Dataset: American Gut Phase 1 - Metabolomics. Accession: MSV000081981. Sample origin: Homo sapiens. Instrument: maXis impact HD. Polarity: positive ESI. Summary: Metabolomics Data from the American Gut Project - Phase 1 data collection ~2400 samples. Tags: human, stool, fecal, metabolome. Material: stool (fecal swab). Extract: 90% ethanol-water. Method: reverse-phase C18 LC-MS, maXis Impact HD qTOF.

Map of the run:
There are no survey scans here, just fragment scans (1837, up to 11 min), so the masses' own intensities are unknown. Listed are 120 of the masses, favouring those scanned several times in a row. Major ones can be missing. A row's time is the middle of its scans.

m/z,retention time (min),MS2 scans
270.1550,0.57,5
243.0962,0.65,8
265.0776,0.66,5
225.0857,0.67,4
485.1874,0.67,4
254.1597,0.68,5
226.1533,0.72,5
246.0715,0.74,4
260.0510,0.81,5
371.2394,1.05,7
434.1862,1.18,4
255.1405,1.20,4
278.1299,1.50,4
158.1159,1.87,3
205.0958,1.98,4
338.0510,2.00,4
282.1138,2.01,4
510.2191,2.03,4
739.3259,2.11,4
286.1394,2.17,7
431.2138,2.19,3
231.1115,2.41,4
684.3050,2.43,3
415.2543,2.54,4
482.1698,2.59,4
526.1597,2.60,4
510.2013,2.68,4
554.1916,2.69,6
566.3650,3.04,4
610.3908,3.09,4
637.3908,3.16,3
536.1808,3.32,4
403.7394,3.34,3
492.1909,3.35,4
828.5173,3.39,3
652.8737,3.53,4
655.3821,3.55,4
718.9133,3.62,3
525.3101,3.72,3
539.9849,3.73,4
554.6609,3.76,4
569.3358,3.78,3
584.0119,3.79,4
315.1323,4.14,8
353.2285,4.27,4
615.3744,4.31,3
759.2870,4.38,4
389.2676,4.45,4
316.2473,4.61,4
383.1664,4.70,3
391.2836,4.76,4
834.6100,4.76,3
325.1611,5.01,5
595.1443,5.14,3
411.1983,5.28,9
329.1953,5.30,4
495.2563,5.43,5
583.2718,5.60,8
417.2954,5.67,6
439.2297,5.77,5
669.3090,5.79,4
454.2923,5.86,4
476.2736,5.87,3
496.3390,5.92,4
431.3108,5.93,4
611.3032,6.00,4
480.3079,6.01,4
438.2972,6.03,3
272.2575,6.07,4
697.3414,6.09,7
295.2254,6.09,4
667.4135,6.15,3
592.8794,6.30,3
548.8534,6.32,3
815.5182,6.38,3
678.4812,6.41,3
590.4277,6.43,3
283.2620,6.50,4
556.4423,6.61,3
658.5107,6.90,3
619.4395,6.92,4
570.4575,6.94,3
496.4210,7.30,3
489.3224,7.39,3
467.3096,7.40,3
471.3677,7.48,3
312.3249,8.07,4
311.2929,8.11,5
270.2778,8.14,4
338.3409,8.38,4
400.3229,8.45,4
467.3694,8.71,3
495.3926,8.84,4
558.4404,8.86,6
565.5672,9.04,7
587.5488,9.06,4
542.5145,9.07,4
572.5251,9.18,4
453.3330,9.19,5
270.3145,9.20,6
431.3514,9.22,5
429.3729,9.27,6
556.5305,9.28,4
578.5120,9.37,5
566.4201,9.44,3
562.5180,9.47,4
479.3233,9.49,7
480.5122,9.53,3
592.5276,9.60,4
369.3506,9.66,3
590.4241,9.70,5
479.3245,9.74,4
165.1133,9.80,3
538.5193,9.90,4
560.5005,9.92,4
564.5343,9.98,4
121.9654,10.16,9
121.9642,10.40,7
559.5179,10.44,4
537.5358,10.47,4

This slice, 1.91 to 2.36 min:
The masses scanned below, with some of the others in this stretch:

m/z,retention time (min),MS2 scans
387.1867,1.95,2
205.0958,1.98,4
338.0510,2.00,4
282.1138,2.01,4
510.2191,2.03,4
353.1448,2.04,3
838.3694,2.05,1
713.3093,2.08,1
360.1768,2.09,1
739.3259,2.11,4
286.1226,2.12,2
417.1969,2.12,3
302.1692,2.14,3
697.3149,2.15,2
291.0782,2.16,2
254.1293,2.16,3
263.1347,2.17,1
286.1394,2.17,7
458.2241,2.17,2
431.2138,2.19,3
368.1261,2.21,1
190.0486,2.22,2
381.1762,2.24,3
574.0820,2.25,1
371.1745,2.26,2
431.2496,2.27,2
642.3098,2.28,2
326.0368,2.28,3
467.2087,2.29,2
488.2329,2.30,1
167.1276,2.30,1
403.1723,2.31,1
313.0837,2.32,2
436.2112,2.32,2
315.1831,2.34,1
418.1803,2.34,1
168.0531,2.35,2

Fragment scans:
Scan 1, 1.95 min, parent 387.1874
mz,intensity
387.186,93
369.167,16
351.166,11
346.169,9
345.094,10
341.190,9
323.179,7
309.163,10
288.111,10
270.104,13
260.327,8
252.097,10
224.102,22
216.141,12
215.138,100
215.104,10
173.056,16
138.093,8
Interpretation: Neutral losses: 2 H2O to 351.166. No formula scored well. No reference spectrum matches.

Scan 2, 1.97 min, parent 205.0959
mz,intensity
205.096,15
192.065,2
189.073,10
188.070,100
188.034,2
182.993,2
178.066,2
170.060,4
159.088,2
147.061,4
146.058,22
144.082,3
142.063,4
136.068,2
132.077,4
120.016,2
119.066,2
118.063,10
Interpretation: C11H12N2O2, seen as [M+H]+. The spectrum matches Tryptophan, NC(Cc1c[nH]c2ccccc12)C(=O)O (MSI level 2). The isomer O=C(O)CNCc1c[nH]c2ccccc12 fits about as well. Class: Organoheterocyclic compounds / Indoles and derivatives.
Peaks: 205.096 precursor; 188.070 C11H10NO2+ (loss of NH3); 170.060 C11H8NO+ (loss of H2O + NH3)

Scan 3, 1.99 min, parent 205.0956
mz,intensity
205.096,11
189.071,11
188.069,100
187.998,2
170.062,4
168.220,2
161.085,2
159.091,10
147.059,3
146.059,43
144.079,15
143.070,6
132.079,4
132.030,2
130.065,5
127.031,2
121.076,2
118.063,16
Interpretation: [M+H]+, C11H12N2O2, OC(=O)C(N)Cc1c[nH]c2ccccc12, Tryptophan [level 2] Ambiguous: O=C(O)CNCc1c[nH]c2ccccc12 fits too. (Organoheterocyclic compounds > Indoles and derivatives).
Peaks: 205.096 precursor; 188.069 C11H10NO2+ (loss of NH3); 159.091 C10H11N2+ (loss of CH2O2); 146.059 C9H8NO+ (loss of C2H5NO); 130.065 C9H8N+ (loss of C2H5NO2)

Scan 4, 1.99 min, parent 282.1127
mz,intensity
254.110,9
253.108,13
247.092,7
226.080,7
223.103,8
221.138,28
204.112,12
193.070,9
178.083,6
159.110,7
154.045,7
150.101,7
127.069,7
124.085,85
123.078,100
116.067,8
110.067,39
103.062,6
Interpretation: No formula scored well. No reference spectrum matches.

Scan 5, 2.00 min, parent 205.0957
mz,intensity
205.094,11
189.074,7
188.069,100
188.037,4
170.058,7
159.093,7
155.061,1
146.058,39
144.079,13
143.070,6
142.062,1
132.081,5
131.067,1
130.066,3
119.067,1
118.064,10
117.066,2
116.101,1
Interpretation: Ion formula probably C11H13N2O2+. A better scan would help confirm this.

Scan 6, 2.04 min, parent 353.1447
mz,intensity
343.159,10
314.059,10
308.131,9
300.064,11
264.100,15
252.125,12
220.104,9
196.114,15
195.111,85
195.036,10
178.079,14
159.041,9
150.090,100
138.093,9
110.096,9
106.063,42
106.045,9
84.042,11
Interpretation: Ion C15H21N4O6+, likely [M+H]+ of C15H20N4O6; structure open. A better scan would help confirm this.
Peaks: 150.090 C7H10N4+•; 110.096 C7H12N+

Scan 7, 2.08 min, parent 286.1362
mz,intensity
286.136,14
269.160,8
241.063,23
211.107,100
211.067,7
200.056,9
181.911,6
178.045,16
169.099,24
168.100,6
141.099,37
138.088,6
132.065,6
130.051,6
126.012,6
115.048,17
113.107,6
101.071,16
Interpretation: Fragments with one fitting formula: 132.065 C5H10NO3+, 113.107 C6H13N2+, 101.071 C4H9N2O+. No formula scored well. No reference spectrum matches.

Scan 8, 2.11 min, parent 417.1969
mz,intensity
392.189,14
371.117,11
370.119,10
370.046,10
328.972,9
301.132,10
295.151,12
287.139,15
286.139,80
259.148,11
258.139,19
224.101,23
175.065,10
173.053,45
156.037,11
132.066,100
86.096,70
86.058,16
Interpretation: Ion C17H29N4O8+, likely [M+H]+ of C17H28N4O8; structure open.
Possible structures for C17H28N4O8 [M+H]+ (probability): CCC(C)C(NC(=O)C(CC(=O)O)NC(=O)CN)C(=O)N1CC(O)CC1C(=O)O (in silico) 0.07; CC(C)CC(NC(=O)CNC(=O)C(N)CC(=O)O)C(=O)N1CC(O)CC1C(=O)O (in silico) 0.07; CCC(C)C(NC(=O)CNC(=O)C(N)CC(=O)O)C(=O)N1CC(O)CC1C(=O)O (in silico) 0.04; not listed 0.82
Peaks: 392.189 C15H28N4O8+•; 295.151 C11H23N2O7+ (loss of C6H6N2O); 287.139 C16H19N2O3+; 286.139 C12H20N3O5+ (loss of C5H9NO3); 132.066 C5H10NO3+; 86.096 C5H12N+

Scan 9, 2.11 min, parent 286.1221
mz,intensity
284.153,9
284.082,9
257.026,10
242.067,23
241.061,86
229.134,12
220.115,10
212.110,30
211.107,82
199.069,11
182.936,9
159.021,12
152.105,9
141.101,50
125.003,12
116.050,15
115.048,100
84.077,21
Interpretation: No formula scored well. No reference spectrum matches.

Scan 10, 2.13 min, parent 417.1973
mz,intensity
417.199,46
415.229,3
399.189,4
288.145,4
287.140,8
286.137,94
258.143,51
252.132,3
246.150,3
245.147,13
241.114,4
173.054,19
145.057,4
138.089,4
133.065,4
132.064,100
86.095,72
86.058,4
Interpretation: Ion C17H29N4O8+, likely [M+H]+ of C17H28N4O8; structure open. Class: Carboxylic acids and derivatives.
Possible structures for C17H28N4O8 [M+H]+ (probability): CCC(C)C(NC(=O)C(CC(=O)O)NC(=O)CN)C(=O)N1CC(O)CC1C(=O)O (in silico) 0.07; CC(C)CC(NC(=O)CNC(=O)C(N)CC(=O)O)C(=O)N1CC(O)CC1C(=O)O (in silico) 0.07; CCC(C)C(NC(=O)CNC(=O)C(N)CC(=O)O)C(=O)N1CC(O)CC1C(=O)O (in silico) 0.04; not listed 0.82
Peaks: 417.199 precursor; 399.189 C17H27N4O7+ (loss of H2O); 258.143 C11H20N3O4+ (loss of C6H9NO4); 241.114 C6H17N4O6+ (loss of C11H12O2)

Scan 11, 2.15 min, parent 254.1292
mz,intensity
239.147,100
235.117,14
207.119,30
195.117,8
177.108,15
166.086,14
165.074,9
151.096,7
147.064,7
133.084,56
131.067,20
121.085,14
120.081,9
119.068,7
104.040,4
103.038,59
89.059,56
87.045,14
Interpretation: Fragments with one fitting formula: 120.081 C8H10N+. No formula scored well. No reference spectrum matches.

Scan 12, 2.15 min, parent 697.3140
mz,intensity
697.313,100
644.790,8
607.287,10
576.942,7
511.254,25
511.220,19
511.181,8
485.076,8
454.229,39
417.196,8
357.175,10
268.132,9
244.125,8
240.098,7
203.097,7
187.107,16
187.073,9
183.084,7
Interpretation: Ion C29H45N8O12+, likely [M+H]+ of C29H44N8O12; structure open. A better scan would help confirm this.
Peaks: 697.313 precursor; 607.287 C28H41N5O10+•; 511.220 C26H31N4O7+; 485.076 C15H15N7O12+•; 268.132 C17H18NO2+; 244.125 C5H18N5O6+; 187.107 C8H15N2O3+

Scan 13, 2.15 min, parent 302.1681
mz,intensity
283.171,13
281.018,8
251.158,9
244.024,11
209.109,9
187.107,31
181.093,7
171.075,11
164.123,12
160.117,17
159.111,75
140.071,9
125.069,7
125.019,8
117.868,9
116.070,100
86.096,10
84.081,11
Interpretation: Fragments with one fitting formula: 116.070 C5H10NO2+, 86.096 C5H12N+, 84.081 C5H10N+. No formula scored well. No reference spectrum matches.

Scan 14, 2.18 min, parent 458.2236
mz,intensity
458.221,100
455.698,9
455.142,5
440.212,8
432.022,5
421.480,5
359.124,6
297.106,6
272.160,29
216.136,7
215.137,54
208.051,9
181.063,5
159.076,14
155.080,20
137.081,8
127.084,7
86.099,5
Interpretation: Ion formula probably C19H32N5O8+. A better scan would help confirm this.
Peaks: 458.221 precursor; 440.212 C19H30N5O7+ (loss of H2O); 297.106 C13H17N2O6+ (loss of C6H15N3O2); 272.160 C12H22N3O4+ (loss of C7H10N2O4); 159.076 C6H11N2O3+; 155.080 C5H9N5O+•; 137.081 C5H13O4+

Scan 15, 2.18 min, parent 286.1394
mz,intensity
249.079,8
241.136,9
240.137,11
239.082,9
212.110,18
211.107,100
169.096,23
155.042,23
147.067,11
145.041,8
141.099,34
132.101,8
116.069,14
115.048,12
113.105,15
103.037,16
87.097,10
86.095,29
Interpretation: Ion formula probably C12H20N3O5+.

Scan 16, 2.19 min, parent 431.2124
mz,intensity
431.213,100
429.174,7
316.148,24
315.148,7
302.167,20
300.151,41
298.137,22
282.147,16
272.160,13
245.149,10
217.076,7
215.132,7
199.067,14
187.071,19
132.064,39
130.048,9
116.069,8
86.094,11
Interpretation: Ion C18H31N4O8+, likely [M+H]+ of C18H30N4O8; structure open. A better scan would help confirm this.
Peaks: 431.213 precursor; 316.148 C13H22N3O6+ (loss of C5H9NO2); 298.137 C13H20N3O5+ (loss of C5H11NO3); 272.160 C12H22N3O4+ (loss of C6H9NO4); 245.149 C11H21N2O4+ (loss of C7H10N2O4); 217.076 C15H9N2+; 187.071 C7H11N2O4+

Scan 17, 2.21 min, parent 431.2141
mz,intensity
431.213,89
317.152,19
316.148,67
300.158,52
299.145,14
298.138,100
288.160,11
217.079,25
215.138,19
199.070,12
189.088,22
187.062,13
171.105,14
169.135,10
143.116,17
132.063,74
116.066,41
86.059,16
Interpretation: Ion C18H31N4O8+, likely [M+H]+ of C18H30N4O8; structure open.
Peaks: 431.213 precursor; 316.148 C13H22N3O6+ (loss of C5H9NO2); 299.145 C10H23N2O8+ (loss of C8H8N2); 298.138 C13H20N3O5+ (loss of C5H11NO3); 288.160 C17H22NO3+; 215.138 C10H19N2O3+; 199.070 C8H11N2O4+; 189.088 C10H11N3O+•; 171.105 C12H13N+•; 86.059 C4H8NO+

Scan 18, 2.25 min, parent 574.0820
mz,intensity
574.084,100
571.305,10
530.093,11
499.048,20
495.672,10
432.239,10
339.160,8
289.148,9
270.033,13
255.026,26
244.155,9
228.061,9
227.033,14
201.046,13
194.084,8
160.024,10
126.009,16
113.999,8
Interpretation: Neutral losses: CO2 to 530.093, C2H5NO2 to 499.048. No formula scored well. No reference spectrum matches.

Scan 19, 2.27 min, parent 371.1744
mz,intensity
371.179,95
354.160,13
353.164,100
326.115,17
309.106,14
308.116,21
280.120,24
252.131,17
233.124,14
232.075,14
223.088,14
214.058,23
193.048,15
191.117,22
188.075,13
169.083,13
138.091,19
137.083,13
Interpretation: Neutral losses: H2O to 353.164, C2H7N to 326.115. No formula scored well. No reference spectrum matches.

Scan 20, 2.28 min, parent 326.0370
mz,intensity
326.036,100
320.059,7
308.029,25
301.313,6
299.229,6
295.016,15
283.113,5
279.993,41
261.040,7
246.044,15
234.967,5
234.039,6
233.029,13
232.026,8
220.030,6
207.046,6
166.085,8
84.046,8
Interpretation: Ion formula probably C11H12N5O3S2+. A better scan would help confirm this.

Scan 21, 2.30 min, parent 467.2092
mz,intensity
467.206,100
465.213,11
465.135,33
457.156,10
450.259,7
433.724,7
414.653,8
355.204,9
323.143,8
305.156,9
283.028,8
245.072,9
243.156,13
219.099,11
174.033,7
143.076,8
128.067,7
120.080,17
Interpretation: Neutral losses: C6H10O5 to 305.156. Fragments with one fitting formula: 120.080 C8H10N+. Often a marker: 120.080 (phenylalanine immonium); isomers are possible. No formula scored well. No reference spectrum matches.

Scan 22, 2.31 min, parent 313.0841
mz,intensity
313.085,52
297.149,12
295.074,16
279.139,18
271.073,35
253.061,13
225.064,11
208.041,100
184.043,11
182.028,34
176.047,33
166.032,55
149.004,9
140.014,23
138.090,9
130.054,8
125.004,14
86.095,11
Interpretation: [M+H]+ of C13H16N2O5S, probably Acetaminophen mercapturate, CC(=O)Nc1ccc(O)c(SCC(NC(C)=O)C(=O)O)c1. Class: Carboxylic acids and derivatives.
Possible structures for C13H16N2O5S [M+H]+ (probability): Acetaminophen mercapturate, CC(=O)Nc1ccc(O)c(SCC(NC(C)=O)C(=O)O)c1 0.70; not listed 0.30
Peaks: 313.085 precursor; 295.074 C13H15N2O4S+ (loss of H2O); 271.073 C11H15N2O4S+ (loss of C2H2O); 225.064 C13H9N2O2+; 184.043 C8H10NO2S+ from *Sc1cc(NC(C)=O)ccc1O; 176.047 C10H8O3+•; 166.032 C8H8NOS+ (loss of C5H9NO4)

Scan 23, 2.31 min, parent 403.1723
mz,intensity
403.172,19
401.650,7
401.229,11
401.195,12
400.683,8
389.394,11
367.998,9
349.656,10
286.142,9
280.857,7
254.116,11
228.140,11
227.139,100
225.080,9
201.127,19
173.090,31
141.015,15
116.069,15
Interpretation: Neutral losses: C6H8O6 to 227.139. Fragments with one fitting formula: 116.069 C5H10NO2+. No formula scored well. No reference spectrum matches.

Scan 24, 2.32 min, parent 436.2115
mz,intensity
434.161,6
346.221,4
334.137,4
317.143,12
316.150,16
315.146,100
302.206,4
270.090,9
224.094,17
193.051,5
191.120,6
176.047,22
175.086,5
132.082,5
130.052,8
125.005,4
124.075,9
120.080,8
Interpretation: Fragments with one fitting formula: 120.080 C8H10N+. Tentative formulas, best first: C18H34N3O7S+, score 0.09. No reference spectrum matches.

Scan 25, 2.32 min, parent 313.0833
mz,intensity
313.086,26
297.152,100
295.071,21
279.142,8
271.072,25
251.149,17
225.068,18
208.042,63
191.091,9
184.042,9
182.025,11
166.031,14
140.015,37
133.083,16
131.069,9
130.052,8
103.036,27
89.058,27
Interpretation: Ion formula C13H17N2O5S+; adduct and structure open.

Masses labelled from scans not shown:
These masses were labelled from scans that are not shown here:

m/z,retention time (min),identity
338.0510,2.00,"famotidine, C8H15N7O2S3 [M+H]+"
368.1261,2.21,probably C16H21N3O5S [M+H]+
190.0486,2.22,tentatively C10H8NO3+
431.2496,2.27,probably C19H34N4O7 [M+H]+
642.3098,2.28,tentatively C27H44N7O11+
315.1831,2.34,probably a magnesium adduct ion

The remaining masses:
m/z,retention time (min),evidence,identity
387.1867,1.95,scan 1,unlabelled
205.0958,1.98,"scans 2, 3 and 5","putatively Tryptophan or an isomer, C11H12N2O2 [M+H]+"
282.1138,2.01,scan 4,unlabelled
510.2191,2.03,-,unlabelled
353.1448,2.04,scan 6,probably C15H20N4O6 [M+H]+
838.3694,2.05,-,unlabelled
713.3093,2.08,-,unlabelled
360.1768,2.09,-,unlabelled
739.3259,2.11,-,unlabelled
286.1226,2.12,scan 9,unlabelled
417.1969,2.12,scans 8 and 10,probably C17H28N4O8 [M+H]+
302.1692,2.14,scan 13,unlabelled
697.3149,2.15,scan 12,probably C29H44N8O12 [M+H]+
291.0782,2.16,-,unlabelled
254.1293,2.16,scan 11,unlabelled
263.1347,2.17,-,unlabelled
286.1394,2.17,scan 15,tentatively C12H20N3O5+
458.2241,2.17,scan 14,tentatively C19H32N5O8+
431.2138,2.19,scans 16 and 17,probably C18H30N4O8 [M+H]+
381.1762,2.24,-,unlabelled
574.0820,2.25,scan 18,unlabelled
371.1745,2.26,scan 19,unlabelled
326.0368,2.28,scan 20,tentatively C11H12N5O3S2+
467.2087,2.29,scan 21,unlabelled
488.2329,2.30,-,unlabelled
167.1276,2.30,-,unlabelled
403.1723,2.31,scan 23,unlabelled
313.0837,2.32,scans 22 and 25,"likely Acetaminophen mercapturate, C13H16N2O5S [M+H]+"
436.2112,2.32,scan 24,unlabelled
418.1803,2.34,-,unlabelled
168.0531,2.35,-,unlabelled